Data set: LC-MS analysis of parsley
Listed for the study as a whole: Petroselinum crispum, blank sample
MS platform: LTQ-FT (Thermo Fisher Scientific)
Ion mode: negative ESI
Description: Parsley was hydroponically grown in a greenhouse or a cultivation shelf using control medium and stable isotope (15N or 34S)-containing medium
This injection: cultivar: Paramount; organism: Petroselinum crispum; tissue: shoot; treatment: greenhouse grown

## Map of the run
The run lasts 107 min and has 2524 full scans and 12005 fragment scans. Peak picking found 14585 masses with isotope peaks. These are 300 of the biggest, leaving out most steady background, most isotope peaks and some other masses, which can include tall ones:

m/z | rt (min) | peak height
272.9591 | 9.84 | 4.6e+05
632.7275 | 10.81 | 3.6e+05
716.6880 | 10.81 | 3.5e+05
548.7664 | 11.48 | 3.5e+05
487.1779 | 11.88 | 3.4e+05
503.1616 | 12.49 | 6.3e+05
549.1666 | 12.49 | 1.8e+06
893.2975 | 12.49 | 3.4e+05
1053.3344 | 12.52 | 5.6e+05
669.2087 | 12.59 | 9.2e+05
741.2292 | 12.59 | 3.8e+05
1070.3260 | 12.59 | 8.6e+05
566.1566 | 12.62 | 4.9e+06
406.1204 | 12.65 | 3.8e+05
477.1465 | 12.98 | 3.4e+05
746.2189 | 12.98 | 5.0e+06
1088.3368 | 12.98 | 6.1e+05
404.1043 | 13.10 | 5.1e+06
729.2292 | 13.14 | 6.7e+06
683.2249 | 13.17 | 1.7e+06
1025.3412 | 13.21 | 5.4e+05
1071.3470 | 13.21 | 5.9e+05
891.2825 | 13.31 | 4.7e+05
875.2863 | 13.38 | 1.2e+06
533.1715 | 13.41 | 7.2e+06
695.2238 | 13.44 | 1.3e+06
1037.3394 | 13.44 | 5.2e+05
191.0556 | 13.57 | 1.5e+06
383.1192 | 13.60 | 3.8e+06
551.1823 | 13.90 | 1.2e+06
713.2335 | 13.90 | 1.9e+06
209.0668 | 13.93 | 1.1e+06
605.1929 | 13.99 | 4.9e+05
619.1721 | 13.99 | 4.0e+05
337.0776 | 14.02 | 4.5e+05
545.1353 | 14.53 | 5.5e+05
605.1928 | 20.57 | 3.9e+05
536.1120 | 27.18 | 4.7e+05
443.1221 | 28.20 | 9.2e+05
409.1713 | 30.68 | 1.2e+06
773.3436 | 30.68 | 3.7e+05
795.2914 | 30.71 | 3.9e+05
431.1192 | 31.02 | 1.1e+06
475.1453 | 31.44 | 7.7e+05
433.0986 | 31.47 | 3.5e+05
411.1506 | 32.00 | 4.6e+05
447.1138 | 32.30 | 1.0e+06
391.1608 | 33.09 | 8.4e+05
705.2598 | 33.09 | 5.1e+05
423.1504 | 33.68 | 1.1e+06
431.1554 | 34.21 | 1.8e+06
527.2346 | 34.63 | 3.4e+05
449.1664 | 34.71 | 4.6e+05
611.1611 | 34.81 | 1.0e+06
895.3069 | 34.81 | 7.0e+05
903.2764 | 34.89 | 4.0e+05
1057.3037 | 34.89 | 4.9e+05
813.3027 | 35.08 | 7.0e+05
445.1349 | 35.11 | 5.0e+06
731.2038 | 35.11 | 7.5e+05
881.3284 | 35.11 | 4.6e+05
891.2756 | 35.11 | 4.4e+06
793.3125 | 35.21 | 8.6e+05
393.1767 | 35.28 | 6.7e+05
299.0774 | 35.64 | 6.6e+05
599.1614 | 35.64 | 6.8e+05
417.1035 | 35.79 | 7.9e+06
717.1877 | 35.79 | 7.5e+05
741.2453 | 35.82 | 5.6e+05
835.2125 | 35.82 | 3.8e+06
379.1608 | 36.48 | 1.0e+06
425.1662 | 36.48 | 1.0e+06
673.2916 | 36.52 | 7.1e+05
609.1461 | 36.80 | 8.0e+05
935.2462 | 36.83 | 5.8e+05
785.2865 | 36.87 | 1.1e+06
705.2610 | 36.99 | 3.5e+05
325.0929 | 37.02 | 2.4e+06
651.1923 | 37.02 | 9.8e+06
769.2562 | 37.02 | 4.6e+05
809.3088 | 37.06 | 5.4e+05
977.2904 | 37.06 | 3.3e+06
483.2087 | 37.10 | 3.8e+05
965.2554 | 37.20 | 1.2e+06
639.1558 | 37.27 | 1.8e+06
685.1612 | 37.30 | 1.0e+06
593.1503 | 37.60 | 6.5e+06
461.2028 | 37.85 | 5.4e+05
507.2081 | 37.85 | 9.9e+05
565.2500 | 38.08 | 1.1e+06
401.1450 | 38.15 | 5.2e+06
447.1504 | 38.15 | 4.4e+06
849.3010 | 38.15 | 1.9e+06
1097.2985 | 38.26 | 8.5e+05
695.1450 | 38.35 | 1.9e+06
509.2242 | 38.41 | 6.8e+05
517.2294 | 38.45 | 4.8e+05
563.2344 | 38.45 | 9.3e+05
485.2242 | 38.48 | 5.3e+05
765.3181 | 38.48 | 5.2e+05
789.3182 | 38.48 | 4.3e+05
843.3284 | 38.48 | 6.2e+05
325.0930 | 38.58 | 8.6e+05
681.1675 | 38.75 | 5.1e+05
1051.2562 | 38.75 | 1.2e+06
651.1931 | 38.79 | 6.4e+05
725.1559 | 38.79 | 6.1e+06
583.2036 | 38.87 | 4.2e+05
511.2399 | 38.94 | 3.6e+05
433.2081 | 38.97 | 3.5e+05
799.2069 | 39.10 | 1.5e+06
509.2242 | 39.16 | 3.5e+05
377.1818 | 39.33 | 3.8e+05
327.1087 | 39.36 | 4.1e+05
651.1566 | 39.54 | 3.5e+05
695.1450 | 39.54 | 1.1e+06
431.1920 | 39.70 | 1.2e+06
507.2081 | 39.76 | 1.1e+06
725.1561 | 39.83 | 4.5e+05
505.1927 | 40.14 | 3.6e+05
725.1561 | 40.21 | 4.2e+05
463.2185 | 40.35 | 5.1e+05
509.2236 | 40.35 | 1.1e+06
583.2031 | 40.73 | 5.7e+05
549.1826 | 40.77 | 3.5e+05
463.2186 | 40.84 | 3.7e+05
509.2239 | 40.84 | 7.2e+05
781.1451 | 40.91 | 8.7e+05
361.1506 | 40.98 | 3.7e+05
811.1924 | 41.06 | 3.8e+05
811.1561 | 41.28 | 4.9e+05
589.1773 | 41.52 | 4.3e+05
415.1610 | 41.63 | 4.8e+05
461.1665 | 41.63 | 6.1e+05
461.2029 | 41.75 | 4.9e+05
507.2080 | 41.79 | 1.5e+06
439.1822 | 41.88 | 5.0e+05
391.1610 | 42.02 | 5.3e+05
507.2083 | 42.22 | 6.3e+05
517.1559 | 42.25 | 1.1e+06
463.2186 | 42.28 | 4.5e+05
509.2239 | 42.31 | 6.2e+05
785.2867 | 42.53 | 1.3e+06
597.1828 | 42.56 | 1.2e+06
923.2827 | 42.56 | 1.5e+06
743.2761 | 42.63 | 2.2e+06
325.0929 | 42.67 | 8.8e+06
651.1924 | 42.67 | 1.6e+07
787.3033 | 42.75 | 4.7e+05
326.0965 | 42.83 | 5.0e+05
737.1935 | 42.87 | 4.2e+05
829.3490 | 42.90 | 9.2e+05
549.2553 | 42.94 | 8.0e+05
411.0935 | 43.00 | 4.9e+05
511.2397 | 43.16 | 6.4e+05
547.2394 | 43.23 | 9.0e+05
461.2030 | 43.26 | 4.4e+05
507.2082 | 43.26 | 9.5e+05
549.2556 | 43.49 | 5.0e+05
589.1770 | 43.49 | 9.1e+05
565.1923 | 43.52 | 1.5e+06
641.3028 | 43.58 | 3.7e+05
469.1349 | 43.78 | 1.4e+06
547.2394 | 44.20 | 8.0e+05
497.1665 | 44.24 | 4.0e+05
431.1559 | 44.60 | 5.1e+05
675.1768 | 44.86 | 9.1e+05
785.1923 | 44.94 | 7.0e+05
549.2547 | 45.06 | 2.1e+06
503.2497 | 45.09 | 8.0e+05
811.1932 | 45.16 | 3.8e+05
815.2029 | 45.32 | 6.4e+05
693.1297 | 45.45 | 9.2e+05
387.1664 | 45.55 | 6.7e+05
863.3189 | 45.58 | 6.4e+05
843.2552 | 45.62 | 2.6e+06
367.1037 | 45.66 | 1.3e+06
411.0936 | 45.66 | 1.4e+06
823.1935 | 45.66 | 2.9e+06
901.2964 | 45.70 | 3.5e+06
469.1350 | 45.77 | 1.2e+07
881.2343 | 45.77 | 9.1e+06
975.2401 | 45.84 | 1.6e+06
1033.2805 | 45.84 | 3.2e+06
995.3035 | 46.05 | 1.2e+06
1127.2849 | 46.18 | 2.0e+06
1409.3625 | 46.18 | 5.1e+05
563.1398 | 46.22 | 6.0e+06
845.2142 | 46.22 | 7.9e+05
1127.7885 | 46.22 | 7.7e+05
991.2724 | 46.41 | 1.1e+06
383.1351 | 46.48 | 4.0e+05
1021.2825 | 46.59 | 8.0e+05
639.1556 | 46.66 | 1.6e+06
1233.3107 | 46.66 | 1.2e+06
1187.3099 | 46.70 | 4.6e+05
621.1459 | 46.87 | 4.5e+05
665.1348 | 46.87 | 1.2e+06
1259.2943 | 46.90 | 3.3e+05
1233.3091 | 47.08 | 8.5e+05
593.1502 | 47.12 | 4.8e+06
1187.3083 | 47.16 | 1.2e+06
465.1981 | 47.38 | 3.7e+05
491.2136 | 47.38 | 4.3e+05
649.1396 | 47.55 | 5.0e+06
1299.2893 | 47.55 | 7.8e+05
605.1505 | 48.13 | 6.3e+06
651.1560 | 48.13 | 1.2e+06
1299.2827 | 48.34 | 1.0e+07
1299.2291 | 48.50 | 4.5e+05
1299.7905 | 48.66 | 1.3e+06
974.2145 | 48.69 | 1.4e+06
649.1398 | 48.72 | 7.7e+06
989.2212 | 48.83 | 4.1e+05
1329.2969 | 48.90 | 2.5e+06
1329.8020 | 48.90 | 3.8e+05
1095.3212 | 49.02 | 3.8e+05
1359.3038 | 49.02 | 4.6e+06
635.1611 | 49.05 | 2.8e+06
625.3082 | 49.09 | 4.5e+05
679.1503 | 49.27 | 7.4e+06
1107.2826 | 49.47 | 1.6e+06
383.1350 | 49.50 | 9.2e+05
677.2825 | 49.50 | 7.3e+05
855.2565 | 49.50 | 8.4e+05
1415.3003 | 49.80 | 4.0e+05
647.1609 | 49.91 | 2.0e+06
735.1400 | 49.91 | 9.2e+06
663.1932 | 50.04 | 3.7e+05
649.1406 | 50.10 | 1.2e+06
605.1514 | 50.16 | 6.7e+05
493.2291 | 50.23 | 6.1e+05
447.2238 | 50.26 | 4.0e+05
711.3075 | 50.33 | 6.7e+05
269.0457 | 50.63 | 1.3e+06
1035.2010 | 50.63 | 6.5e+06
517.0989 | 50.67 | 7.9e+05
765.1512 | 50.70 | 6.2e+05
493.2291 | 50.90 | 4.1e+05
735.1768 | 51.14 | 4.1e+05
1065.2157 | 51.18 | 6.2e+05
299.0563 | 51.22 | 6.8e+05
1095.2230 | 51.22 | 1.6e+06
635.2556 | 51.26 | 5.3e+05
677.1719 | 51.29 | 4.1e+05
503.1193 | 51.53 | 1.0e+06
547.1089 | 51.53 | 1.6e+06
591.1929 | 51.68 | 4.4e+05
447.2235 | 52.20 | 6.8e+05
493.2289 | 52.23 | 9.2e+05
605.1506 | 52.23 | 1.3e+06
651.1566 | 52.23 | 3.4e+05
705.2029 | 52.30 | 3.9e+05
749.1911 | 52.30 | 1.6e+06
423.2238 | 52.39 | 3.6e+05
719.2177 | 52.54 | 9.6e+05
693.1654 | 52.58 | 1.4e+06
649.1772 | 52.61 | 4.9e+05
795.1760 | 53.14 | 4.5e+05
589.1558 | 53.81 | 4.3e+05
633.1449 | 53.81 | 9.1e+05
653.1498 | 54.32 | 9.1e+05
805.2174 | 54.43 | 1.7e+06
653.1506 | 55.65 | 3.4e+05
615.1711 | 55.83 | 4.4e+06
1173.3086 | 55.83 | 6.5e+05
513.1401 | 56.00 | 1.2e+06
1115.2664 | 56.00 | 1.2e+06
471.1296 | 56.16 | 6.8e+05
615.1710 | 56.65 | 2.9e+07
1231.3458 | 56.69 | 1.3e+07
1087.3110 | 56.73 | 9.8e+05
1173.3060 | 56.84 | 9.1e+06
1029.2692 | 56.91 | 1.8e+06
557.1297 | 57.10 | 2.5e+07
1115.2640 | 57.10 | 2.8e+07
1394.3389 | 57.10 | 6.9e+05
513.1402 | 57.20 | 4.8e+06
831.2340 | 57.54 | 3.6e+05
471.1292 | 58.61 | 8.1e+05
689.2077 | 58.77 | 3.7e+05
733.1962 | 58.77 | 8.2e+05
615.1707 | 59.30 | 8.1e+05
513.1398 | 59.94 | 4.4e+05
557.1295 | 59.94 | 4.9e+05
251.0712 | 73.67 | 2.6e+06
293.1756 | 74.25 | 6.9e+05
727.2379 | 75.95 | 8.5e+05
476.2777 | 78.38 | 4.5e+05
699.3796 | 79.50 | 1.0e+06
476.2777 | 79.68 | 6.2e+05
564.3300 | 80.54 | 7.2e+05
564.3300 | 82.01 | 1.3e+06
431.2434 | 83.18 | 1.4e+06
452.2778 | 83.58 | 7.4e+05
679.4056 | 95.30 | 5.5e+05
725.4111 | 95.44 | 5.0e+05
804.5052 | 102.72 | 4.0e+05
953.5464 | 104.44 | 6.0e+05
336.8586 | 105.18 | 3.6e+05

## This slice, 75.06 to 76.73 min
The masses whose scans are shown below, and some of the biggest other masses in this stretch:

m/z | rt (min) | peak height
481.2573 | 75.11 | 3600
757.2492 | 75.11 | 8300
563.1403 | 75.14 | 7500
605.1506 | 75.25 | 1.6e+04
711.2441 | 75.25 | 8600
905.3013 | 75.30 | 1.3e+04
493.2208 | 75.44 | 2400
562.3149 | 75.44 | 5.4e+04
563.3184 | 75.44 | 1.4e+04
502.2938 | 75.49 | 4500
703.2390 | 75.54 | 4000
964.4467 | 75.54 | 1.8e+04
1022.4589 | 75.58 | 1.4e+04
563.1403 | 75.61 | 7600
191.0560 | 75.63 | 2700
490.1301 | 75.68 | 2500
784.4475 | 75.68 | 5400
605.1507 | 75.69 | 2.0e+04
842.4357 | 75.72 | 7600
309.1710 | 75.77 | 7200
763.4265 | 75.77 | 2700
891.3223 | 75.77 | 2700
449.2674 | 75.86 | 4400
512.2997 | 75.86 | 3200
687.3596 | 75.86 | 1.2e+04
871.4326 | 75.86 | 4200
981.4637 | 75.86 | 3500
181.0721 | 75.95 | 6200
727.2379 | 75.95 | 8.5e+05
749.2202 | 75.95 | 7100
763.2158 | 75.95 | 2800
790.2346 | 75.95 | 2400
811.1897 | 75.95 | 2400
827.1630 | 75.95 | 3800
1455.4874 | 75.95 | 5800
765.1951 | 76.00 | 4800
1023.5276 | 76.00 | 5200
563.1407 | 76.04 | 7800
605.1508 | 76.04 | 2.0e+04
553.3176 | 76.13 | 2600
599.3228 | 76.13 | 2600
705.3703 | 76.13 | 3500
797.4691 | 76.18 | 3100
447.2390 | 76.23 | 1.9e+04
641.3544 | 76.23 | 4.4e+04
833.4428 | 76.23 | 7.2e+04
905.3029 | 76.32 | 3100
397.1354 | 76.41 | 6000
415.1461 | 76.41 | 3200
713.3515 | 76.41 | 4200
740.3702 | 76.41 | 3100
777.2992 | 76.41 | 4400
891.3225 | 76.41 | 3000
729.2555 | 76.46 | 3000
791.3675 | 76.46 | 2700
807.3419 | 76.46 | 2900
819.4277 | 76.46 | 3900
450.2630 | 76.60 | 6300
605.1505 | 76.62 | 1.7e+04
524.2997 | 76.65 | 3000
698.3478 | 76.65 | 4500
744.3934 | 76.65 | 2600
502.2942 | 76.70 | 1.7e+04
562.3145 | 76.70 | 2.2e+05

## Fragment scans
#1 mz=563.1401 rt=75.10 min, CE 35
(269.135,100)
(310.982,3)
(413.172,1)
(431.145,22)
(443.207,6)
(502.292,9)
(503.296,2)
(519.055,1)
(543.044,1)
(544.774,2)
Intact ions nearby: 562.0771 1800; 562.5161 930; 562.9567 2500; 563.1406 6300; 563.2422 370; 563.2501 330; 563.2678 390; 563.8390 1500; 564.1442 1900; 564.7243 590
Tentative composition C26H27O14-. A better scan would help confirm this.

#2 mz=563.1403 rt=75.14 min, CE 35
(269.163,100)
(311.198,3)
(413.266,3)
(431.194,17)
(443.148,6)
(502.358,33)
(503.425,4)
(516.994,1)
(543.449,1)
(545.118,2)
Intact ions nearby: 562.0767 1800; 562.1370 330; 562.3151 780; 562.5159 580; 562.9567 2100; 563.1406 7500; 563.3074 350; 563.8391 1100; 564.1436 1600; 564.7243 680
Tentative composition C26H27O14-. A better scan would help confirm this.

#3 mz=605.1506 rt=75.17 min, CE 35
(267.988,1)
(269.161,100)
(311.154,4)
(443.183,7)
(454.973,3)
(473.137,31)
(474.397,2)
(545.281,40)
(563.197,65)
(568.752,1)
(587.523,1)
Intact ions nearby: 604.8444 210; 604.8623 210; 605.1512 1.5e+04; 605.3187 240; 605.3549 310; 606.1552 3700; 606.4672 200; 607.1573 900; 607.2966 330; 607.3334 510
Tentative composition C28H29O15-. Some main peaks are unassigned, so the spectrum may be mixed.

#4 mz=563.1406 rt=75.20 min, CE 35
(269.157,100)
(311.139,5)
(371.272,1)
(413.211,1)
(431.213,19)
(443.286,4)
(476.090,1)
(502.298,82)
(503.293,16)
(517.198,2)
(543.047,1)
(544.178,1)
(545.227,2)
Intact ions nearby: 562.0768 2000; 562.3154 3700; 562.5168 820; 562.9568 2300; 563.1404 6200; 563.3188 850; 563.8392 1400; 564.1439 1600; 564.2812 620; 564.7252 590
Tentative composition C26H27O14-. A better scan would help confirm this. Some main peaks are unassigned, so the spectrum may be mixed.

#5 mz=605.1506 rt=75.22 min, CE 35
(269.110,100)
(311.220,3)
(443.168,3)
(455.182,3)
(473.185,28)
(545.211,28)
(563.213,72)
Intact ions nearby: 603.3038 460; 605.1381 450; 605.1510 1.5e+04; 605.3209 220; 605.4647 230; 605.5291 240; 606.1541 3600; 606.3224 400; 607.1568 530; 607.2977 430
Tentative composition C28H29O15-. A better scan would help confirm this. Some main peaks are unassigned, so the spectrum may be mixed.

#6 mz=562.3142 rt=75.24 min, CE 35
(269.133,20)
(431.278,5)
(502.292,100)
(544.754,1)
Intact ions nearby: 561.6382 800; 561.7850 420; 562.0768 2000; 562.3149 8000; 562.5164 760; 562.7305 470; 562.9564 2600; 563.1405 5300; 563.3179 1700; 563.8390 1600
Tentatively the lipid LPC 18:3 (C26H48NO7P, [M+HCOO]-). A better scan would help confirm this. The spectrum may be mixed.
Assigned peaks:
269.133: C21H17-
431.278: C19H44O8P-
502.292: C25H45NO7P- loss of C2H4O2

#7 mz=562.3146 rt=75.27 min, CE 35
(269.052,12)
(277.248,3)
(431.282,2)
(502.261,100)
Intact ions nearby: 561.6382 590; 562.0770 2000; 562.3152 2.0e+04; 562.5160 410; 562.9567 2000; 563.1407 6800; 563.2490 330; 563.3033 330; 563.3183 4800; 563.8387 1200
Tentative composition C27H49NO9P-. A better scan would help confirm this.

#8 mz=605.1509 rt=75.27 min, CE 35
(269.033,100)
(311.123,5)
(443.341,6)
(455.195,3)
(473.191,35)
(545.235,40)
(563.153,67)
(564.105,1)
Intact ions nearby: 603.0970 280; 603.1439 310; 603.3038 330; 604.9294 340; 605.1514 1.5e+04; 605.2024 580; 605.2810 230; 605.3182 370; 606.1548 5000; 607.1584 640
Tentative composition C28H29O15-. A better scan would help confirm this. Some main peaks are unassigned, so the spectrum may be mixed.

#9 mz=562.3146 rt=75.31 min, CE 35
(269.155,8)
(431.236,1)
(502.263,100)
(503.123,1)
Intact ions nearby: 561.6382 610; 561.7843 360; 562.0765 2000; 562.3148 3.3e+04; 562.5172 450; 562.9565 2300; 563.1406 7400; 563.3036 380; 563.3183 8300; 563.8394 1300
Tentative composition C27H49NO9P-. A better scan would help confirm this. Some main peaks are unassigned, so the spectrum may be mixed.

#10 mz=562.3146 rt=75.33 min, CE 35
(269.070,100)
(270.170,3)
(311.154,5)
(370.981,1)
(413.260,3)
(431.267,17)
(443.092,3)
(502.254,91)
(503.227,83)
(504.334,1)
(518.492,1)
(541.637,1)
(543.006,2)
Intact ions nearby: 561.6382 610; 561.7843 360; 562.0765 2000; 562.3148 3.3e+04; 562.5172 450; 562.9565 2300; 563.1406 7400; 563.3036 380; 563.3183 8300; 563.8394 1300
Tentative composition C27H49NO9P-. A better scan would help confirm this.

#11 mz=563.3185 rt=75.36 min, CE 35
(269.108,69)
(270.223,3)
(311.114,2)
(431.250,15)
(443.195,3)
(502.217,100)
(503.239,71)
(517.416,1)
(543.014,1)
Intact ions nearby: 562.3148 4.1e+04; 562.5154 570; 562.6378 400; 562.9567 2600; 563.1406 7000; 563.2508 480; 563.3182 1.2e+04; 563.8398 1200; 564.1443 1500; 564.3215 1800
Tentative composition C27H49NO9P-. What was isolated is the M+1 isotope of that ion. The spectrum may be mixed.

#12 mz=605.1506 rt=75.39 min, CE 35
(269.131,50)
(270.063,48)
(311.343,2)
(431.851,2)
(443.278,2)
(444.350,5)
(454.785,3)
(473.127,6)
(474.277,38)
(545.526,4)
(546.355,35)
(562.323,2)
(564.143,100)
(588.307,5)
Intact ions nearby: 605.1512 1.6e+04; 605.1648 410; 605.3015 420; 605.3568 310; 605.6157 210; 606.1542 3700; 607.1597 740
Tentative composition C28H29O15-. A better scan would help confirm this. Some main peaks are unassigned, so the spectrum may be mixed.

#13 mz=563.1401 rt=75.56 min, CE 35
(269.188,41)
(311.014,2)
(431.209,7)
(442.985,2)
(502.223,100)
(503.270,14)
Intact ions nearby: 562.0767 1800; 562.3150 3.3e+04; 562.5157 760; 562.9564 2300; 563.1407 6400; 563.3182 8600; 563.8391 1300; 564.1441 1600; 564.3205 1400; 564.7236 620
Tentative composition C26H27O14-. A better scan would help confirm this. Some main peaks are unassigned, so the spectrum may be mixed. The spectrum may be mixed.

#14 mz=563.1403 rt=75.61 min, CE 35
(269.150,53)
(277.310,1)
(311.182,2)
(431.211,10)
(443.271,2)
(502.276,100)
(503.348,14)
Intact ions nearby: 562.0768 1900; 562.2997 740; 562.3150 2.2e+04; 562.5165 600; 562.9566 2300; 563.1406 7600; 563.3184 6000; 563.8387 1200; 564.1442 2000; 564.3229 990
Tentative composition C26H27O14-. A better scan would help confirm this. Some main peaks are unassigned, so the spectrum may be mixed. The spectrum may be mixed.

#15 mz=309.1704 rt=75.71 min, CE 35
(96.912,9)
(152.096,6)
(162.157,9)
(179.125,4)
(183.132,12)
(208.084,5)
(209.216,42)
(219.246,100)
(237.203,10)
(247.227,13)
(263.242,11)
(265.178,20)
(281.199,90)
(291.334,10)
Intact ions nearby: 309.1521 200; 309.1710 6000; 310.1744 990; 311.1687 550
Tentative composition C17H25O5-. A better scan would help confirm this. Some main peaks are unassigned, so the spectrum may be mixed.

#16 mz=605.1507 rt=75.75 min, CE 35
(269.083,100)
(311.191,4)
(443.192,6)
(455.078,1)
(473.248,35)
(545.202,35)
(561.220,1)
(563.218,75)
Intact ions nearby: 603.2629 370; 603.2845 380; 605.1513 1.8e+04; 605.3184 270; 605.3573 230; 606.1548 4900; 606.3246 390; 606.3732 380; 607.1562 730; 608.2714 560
Tentative composition C28H29O15-. A better scan would help confirm this. Some main peaks are unassigned, so the spectrum may be mixed.

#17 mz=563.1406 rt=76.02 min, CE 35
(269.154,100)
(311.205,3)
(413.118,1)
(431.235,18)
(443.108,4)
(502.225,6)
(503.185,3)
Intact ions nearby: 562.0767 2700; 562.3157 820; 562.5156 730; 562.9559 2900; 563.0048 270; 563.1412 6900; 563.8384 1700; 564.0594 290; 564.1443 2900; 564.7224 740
Composition C26H27O14-; not identified further.
Assigned peaks:
269.154: C18H21O2-
Chance of each structure for C26H28O14 [M-H]-:
Schaftoside, O=c1cc(-c2ccc(O)cc2)oc2c(C3OCC(O)C(O)C3O)c(O)c(C3OC(CO)C(O)C(O)C3O)c(O)c12 0.10
Isoschaftoside, O=c1cc(-c2ccc(O)cc2)oc2c(C3OC(CO)C(O)C(O)C3O)c(O)c(C3OCC(O)C(O)C3O)c(O)c12 0.06
Apiin, O=c1cc(-c2ccc(O)cc2)oc2cc(OC3OC(CO)C(O)C(O)C3OC3OCC(O)(CO)C3O)cc(O)c12 0.05
not listed 0.79

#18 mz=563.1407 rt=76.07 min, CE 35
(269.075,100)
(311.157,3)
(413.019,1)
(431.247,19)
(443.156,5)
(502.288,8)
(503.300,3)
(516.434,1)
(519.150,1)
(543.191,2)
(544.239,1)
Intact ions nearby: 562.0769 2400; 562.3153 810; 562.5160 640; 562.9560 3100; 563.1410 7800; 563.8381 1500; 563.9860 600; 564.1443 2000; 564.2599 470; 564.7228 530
Tentative composition C26H27O14-. A better scan would help confirm this. Some main peaks are unassigned, so the spectrum may be mixed.

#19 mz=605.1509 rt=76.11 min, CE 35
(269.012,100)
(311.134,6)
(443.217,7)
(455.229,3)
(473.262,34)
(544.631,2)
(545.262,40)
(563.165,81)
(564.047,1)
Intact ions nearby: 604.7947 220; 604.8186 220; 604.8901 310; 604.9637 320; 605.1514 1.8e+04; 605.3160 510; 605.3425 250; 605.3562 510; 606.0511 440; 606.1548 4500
Composition C28H29O15-; not identified further. A better scan would help confirm this. Some main peaks are unassigned, so the spectrum may be mixed.

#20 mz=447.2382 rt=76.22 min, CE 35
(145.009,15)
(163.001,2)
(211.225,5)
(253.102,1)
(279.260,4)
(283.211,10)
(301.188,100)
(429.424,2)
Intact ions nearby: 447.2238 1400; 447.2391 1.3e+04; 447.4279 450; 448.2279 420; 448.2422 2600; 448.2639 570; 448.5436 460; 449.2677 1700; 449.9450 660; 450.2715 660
Tentative composition C25H35O7-. Some main peaks are unassigned, so the spectrum may be mixed.

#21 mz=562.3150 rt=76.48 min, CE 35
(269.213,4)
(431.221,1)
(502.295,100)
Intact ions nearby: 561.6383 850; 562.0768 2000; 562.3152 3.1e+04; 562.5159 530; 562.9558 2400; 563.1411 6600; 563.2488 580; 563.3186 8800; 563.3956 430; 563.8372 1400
Tentative composition C27H49NO9P-.
Assigned peaks:
502.295: C25H45NO7P- loss of C2H4O2

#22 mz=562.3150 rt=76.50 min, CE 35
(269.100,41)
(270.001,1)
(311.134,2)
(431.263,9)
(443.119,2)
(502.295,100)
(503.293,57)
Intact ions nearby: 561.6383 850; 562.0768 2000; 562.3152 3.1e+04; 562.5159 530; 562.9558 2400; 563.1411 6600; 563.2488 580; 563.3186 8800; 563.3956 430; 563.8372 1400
Tentative composition C27H49NO9P-. A better scan would help confirm this.
Assigned peaks:
502.295: C25H45NO7P- loss of C2H4O2

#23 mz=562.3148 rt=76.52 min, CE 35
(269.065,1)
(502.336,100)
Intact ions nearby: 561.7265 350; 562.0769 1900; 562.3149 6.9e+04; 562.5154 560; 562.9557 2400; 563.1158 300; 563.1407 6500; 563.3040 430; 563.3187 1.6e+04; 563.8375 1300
Tentative composition C27H49NO9P-. A better scan would help confirm this.

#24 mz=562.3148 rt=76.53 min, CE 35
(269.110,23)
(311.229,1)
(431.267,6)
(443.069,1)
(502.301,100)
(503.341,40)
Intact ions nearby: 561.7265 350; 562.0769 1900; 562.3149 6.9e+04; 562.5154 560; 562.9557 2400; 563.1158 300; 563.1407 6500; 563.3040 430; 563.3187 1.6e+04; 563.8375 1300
Tentative composition C27H49NO9P-. A better scan would help confirm this.

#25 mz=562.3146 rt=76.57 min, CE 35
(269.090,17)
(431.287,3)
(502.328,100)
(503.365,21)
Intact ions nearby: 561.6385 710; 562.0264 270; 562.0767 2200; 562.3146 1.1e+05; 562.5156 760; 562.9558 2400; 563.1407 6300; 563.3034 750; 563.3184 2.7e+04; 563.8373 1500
Tentative composition C27H49NO9P-. A better scan would help confirm this.

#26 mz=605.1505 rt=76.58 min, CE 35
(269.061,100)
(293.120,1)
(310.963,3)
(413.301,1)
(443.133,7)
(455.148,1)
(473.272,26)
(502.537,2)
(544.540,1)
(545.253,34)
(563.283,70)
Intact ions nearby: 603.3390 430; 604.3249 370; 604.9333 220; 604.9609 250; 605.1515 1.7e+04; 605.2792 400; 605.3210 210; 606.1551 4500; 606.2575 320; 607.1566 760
Tentative composition C28H29O15-. A better scan would help confirm this. Some main peaks are unassigned, so the spectrum may be mixed.

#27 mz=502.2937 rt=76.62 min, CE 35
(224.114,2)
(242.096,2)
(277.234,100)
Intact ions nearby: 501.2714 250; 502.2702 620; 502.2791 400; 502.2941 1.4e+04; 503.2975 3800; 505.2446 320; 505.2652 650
Appears at about the same time as scan 21, which has this ion among its fragments, so it may be a piece broken off in the ion source. Going by this scan only: Tentative composition C25H45NO7P-. Another ion of the same compound would help confirm this.

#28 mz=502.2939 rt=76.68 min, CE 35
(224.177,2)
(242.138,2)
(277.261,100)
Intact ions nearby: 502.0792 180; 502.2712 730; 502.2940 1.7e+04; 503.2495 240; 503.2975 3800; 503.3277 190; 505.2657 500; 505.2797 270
This mass peaks at the same time as that of scan 21, whose fragments include this mass, so it may be a piece formed before the scan. Without that clue: Tentative composition C25H45NO7P-. Another ion of the same compound would help confirm this.

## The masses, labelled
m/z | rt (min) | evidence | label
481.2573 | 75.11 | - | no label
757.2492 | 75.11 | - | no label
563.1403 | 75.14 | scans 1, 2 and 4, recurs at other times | tentatively C26H27O14- (perhaps background, or a peak's tail)
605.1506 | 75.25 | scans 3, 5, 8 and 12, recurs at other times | tentatively C28H29O15- (the spectrum may be mixed) (perhaps background, or a peak's tail)
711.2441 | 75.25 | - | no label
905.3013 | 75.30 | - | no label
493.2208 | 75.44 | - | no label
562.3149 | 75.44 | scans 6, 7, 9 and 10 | tentatively LPC 18:3, C26H48NO7P [M+HCOO]- (the spectrum may be mixed)
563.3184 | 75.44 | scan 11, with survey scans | probably an isotope peak of 562.3149
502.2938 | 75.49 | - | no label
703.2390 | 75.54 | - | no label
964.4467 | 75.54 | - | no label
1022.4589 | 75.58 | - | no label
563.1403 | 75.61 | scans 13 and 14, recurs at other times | tentatively C26H27O14- (the spectrum may be mixed) (perhaps background, or a peak's tail)
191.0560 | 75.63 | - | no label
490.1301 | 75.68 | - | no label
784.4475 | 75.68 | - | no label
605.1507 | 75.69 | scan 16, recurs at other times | tentatively C28H29O15- (the spectrum may be mixed) (perhaps background, or a peak's tail)
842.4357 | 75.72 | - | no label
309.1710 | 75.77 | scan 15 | tentatively C17H25O5- (the spectrum may be mixed)
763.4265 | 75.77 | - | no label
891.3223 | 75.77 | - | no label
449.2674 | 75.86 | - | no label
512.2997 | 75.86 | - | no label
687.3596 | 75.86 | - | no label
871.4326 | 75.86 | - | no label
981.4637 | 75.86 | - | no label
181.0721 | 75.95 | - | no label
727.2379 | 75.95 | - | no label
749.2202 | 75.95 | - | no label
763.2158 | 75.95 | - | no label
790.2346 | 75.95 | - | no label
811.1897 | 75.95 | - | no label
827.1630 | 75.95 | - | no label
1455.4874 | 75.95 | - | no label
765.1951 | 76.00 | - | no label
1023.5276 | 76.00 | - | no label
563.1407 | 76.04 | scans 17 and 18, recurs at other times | C26H27O14- (perhaps background, or a peak's tail)
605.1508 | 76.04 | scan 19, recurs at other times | probably C28H29O15- (the spectrum may be mixed) (perhaps background, or a peak's tail)
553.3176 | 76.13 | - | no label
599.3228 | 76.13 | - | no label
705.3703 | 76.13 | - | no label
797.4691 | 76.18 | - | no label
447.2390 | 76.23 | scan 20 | tentatively C25H35O7- (the spectrum may be mixed)
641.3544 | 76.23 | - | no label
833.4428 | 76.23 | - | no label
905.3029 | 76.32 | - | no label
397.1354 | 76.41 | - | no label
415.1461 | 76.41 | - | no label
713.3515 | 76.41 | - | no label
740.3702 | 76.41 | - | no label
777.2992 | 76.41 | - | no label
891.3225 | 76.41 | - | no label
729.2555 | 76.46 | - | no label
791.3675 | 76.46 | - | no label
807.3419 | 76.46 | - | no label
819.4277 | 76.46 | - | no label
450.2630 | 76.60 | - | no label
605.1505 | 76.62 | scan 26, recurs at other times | tentatively C28H29O15- (the spectrum may be mixed) (perhaps background, or a peak's tail)
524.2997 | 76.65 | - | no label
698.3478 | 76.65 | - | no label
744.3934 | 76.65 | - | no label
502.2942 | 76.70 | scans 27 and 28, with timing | C25H45NO7P-, probably an in-source fragment of the molecule that gives 562.3145 (tentatively C27H49NO9P-)
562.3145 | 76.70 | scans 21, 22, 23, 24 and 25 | tentatively C27H49NO9P-